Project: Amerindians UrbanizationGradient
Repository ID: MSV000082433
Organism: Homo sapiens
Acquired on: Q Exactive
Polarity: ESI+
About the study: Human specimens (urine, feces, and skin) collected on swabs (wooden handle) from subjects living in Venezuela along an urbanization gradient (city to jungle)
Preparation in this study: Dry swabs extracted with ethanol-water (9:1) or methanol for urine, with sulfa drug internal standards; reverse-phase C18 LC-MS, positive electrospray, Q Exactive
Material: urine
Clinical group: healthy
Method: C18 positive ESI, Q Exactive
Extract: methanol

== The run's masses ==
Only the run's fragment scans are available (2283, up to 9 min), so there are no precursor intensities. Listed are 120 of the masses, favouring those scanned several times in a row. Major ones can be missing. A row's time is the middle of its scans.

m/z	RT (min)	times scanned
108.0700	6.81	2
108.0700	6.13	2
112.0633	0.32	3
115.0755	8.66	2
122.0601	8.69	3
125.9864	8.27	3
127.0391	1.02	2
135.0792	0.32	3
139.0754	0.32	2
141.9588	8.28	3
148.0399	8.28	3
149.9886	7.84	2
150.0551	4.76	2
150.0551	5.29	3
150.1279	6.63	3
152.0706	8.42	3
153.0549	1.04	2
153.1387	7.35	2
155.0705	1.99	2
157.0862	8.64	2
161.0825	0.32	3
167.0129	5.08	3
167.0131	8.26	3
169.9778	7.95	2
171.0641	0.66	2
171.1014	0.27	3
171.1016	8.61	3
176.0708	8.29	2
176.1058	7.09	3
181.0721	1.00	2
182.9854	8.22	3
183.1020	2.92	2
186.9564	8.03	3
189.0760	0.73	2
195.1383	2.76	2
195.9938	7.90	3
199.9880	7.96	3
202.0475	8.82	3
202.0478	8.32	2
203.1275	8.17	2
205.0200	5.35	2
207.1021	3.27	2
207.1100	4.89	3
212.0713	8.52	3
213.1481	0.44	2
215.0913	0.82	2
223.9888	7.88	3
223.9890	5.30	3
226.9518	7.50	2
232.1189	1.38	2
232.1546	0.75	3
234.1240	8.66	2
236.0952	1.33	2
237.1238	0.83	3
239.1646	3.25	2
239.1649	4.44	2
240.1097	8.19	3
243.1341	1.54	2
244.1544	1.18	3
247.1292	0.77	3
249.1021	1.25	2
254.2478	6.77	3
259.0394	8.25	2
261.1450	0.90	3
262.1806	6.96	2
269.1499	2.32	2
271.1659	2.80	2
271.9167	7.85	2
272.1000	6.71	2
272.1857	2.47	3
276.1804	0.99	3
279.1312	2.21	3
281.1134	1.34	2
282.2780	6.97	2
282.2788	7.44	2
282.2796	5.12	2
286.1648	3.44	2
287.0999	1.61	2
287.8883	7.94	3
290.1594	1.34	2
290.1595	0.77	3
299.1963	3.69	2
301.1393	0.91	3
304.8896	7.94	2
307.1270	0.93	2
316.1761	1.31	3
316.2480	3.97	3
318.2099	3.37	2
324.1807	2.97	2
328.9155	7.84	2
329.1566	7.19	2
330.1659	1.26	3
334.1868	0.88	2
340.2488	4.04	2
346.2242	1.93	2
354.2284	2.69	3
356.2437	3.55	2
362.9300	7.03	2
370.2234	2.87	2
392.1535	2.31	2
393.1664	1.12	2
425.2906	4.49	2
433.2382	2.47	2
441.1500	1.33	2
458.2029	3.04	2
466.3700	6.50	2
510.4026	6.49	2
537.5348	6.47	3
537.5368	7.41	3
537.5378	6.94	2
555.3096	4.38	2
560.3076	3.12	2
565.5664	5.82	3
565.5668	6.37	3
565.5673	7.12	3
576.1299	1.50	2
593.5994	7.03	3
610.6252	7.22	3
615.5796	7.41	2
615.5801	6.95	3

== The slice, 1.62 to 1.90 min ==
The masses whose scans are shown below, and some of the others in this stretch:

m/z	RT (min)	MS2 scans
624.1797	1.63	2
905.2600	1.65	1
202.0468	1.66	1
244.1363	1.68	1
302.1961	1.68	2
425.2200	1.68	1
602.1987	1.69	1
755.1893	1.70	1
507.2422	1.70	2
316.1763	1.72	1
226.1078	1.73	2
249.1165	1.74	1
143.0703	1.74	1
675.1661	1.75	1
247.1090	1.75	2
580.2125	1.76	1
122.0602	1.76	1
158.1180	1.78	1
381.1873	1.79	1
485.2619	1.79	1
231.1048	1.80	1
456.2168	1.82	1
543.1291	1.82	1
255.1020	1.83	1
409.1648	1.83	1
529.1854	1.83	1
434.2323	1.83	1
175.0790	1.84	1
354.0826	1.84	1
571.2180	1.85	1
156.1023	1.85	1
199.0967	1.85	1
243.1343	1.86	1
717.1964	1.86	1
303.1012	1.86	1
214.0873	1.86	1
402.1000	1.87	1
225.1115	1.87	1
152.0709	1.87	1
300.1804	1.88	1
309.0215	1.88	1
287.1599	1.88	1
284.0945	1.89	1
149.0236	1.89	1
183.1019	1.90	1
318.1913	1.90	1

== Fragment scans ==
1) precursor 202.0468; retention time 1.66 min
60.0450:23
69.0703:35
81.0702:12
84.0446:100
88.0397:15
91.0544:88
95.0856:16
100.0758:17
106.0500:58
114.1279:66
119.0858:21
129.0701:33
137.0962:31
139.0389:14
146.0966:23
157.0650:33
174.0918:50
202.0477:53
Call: Small ions: 129.0701 C10H9+, 106.0500 C3H8NO3+, 91.0544 C7H7+, 84.0446 C4H6NO+, 60.0450 C2H6NO+. Often a marker: 91.0544 (benzyl or tropylium), 84.0446 (glutamate or glutamine fragment); isomers are possible. No confident formula. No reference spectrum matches.

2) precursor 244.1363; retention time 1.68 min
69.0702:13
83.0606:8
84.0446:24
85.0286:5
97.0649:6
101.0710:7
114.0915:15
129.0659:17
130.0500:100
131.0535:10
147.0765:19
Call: Small ions: 147.0765 C5H11N2O3+, 114.0915 C6H12NO+, 101.0710 C4H9N2O+, 84.0446 C4H6NO+, 69.0702 C5H9+. Often a marker: 84.0446 (glutamate or glutamine fragment); isomers are possible. No confident formula. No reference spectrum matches.

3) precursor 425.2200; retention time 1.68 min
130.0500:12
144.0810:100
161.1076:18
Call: Small ions: 161.1076 C10H13N2+, 144.0810 C10H10N+, 130.0500 C5H8NO3+. Candidate ion formulas, none certain: C23H29N4O4+, score 0.08. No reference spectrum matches.

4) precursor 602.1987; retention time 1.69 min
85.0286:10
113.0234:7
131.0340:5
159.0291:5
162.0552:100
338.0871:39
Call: Small ions: 113.0234 C5H5O3+, 85.0286 C4H5O2+. Candidate ion formulas, none certain: C28H32N3O12+, score 0.15. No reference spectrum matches.

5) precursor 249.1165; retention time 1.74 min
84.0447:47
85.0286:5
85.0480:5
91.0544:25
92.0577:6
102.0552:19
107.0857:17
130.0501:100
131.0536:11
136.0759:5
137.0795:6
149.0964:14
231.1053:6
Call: Small ions: 107.0857 C8H11+, 91.0544 C7H7+. Often a marker: 91.0544 (benzyl or tropylium); isomers are possible. No confident formula. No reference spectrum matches.

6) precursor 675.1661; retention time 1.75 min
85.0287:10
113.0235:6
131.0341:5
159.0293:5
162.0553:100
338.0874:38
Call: Ion formula probably C30H31N2O16+.

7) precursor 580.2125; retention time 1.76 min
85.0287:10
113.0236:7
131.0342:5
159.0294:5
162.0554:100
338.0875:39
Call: Small ions: 113.0236 C5H5O3+, 85.0287 C4H5O2+. No confident formula. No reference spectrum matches.

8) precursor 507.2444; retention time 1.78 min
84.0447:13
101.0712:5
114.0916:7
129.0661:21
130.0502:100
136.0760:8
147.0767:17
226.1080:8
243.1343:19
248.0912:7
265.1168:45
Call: Ion formula probably C22H36N4NaO8+. Another ion of the same compound would help confirm this.

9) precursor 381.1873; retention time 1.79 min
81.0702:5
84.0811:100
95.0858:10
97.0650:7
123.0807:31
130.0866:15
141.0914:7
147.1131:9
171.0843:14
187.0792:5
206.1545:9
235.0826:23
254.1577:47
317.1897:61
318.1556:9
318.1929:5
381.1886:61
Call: Small ions: 147.1131 C6H15N2O2+, 130.0866 C6H12NO2+, 123.0807 C8H11O+, 95.0858 C7H11+, 84.0811 C5H10N+. Often a marker: 84.0811 (lysine or pipecolate immonium); isomers are possible. Candidate ion formulas, none certain: C16H33N2O4S2+, score 0.21. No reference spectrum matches.

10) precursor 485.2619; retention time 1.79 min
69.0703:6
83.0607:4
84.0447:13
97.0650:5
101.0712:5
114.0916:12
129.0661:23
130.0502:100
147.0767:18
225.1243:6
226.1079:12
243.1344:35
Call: Ion formula probably C22H37N4O8+. Class: Carboxylic acids and derivatives.

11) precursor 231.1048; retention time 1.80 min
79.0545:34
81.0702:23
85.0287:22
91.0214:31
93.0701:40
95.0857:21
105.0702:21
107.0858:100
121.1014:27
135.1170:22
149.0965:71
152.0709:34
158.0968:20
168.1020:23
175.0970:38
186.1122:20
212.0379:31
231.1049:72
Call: Small ions: 121.1014 C9H13+, 107.0858 C8H11+, 93.0701 C7H9+, 81.0702 C6H9+, 79.0545 C6H7+. No confident formula. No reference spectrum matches.

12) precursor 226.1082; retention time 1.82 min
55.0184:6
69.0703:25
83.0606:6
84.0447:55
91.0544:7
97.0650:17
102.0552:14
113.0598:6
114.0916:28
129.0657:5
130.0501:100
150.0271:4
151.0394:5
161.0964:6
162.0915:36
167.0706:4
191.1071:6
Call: The ion is C11H16NO4+. Class: Carboxylic acids and derivatives.

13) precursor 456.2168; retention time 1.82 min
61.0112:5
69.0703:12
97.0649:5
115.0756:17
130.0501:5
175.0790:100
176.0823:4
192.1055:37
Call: Small ions: 115.0756 C6H11O2+, 69.0703 C5H9+. Candidate ion formulas, none certain: C21H34N3O6S+, score 0.50. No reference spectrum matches.

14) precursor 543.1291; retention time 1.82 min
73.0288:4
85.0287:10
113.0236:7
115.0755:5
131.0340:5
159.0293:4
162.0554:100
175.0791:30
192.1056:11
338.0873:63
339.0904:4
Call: Small ions: 113.0236 C5H5O3+, 85.0287 C4H5O2+. No confident formula. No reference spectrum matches.

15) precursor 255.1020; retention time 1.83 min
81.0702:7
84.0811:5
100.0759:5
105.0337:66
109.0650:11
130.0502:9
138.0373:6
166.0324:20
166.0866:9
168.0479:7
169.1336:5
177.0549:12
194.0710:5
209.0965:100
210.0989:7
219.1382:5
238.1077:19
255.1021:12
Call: Losses from the precursor: CH2O2 to 209.0965, C6H6 to 177.0549. Tentatively Ketoprofen, CC(C(=O)O)c1cccc(C(=O)c2ccccc2)c1 (C16H14O3, [M+H]+). Class: Benzene and substituted derivatives.
Candidates for C16H14O3 [M+H]+, with the chance of each: 0.54 Ketoprofen, CC(C(=O)O)c1cccc(C(=O)c2ccccc2)c1; 0.11 1-(4-benzoylphenyl)-2-hydroxypropan-1-one, CC(O)C(=O)c1ccc(C(=O)c2ccccc2)cc1; 0.05 2-(4-methylphenyl)-3-oxo-3-phenylpropanoic acid, Cc1ccc(C(C(=O)O)C(=O)c2ccccc2)cc1; 0.30 other

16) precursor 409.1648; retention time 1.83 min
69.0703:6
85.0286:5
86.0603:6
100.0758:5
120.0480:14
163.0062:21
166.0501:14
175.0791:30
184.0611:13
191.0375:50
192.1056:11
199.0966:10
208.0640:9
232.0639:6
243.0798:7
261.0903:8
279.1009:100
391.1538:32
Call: Likely formula C16H28N2O8S ([M+H]+, ion C16H29N2O8S+).

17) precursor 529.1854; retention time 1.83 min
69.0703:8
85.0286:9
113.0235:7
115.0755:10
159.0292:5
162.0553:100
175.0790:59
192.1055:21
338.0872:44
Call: Small ions: 115.0755 C6H11O2+, 113.0235 C5H5O3+, 85.0286 C4H5O2+, 69.0703 C5H9+. Candidate ion formulas, none certain: C23H33N2O10S+, score 0.13. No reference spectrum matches.

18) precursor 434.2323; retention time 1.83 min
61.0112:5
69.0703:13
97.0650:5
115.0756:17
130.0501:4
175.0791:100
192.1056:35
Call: Small ions: 115.0756 C6H11O2+, 97.0650 C6H9O+, 69.0703 C5H9+. Candidate ion formulas, none certain: C19H36N3O6S+, score 0.47. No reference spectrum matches.

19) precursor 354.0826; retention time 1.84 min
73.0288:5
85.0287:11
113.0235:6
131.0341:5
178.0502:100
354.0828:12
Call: Losses from the precursor: C6H8O6 to 178.0502. Likely formula C15H15NO9 ([M+H]+, ion C15H16NO9+). Class: Organooxygen compounds.

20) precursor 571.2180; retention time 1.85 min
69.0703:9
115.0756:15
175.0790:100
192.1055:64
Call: Small ions: 115.0756 C6H11O2+, 69.0703 C5H9+. No confident formula. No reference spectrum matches.

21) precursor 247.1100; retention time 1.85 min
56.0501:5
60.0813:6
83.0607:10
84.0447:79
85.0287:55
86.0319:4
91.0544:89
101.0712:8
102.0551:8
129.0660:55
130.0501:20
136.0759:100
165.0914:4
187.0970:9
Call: Likely formula C13H14N2O3 ([M+H]+, ion C13H15N2O3+).
Candidates, with the chance of each: 0.08 Phenylacetylglutamine, NC(=O)CCC(NC(=O)Cc1ccccc1)C(=O)O as [M+H-H2O]+; 0.05 Antineoplaston A10, O=C1CCC(NC(=O)Cc2ccccc2)C(=O)N1 as [M+H]+; 0.87 other

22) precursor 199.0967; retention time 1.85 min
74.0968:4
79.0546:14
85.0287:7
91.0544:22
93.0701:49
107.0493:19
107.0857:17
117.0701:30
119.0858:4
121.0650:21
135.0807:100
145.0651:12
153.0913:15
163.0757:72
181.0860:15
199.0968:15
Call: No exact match. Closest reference: Alyxialactone, CC1C(O)CC2C(CO)C(=O)OCC12 ([M+H]+ 201.1121), shifted by -2.0157 (-H2). That gives C10H14O4 ([M+H]+). The link is tentative.

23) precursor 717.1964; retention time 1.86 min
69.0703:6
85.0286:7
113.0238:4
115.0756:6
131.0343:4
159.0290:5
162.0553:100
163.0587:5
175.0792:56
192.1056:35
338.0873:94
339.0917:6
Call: Small ions: 115.0756 C6H11O2+, 85.0286 C4H5O2+, 69.0703 C5H9+. No confident formula. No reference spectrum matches.

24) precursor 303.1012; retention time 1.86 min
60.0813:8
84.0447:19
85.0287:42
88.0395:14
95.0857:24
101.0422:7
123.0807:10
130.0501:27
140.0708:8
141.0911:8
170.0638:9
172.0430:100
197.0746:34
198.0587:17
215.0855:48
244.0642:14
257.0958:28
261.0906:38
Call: Losses from the precursor: C2H2O to 261.0906, CH2O2 to 257.0958. Likely formula C12H18N2O5S ([M+H]+, ion C12H19N2O5S+). Class: Carboxylic acids and derivatives.

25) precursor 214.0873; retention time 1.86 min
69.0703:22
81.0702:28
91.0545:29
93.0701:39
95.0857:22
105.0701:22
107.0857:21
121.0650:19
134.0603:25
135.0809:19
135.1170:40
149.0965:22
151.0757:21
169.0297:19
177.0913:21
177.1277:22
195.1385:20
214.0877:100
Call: Losses from the precursor: C2H7N to 169.0297. Ion formula probably C13H12NO2+. This scan alone may not settle the call.

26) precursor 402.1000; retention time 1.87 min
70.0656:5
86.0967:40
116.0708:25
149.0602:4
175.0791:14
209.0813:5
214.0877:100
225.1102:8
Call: Small ions: 116.0708 C5H10NO2+, 86.0967 C5H12N+. Often a marker: 86.0967 (leucine or isoleucine immonium); isomers are possible. No confident formula. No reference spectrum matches.

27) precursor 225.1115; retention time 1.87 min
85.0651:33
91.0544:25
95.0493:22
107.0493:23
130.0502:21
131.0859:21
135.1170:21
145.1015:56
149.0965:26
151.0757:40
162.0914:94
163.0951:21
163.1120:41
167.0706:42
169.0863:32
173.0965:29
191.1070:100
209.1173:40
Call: Ion formula probably C12H17O4+. This scan alone may not settle the call.

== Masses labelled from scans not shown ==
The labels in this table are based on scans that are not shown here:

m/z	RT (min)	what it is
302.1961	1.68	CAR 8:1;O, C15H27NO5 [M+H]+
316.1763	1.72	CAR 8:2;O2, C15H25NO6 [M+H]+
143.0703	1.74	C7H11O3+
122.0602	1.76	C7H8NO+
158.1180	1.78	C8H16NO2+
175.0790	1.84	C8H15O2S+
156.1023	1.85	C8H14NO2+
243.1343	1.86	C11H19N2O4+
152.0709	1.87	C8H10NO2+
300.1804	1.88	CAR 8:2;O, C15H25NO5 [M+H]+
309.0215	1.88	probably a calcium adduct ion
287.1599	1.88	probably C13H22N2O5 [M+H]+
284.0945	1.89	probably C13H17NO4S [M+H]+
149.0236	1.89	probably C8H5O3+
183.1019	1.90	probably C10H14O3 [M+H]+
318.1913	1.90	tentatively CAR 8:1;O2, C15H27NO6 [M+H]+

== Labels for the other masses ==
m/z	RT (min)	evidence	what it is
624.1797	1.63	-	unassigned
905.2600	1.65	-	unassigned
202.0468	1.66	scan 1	unassigned
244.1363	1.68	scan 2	unassigned
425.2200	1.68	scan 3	unassigned
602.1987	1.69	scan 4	unassigned
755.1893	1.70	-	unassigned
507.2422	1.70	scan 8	tentatively C22H36N4NaO8+
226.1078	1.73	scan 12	C11H16NO4+
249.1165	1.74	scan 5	unassigned
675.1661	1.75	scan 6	tentatively C30H31N2O16+
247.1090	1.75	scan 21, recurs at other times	probably C13H14N2O3 [M+H]+ (perhaps background, or a peak's tail)
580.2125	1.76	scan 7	unassigned
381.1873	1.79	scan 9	unassigned
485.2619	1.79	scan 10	tentatively C22H37N4O8+
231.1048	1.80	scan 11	unassigned
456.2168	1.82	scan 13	unassigned
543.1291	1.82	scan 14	unassigned
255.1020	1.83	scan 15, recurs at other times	tentatively Ketoprofen, C16H14O3 [M+H]+ (perhaps background, or a peak's tail)
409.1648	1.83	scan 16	probably C16H28N2O8S [M+H]+
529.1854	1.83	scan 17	unassigned
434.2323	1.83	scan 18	unassigned
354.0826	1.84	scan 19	probably C15H15NO9 [M+H]+
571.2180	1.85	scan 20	unassigned
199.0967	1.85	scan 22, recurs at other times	probably C10H14O4 [M+H]+ (perhaps background, or a peak's tail)
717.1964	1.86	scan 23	unassigned
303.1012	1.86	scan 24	probably C12H18N2O5S [M+H]+
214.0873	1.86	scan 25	tentatively C13H12NO2+
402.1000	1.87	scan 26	unassigned
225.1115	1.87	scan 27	tentatively C12H17O4+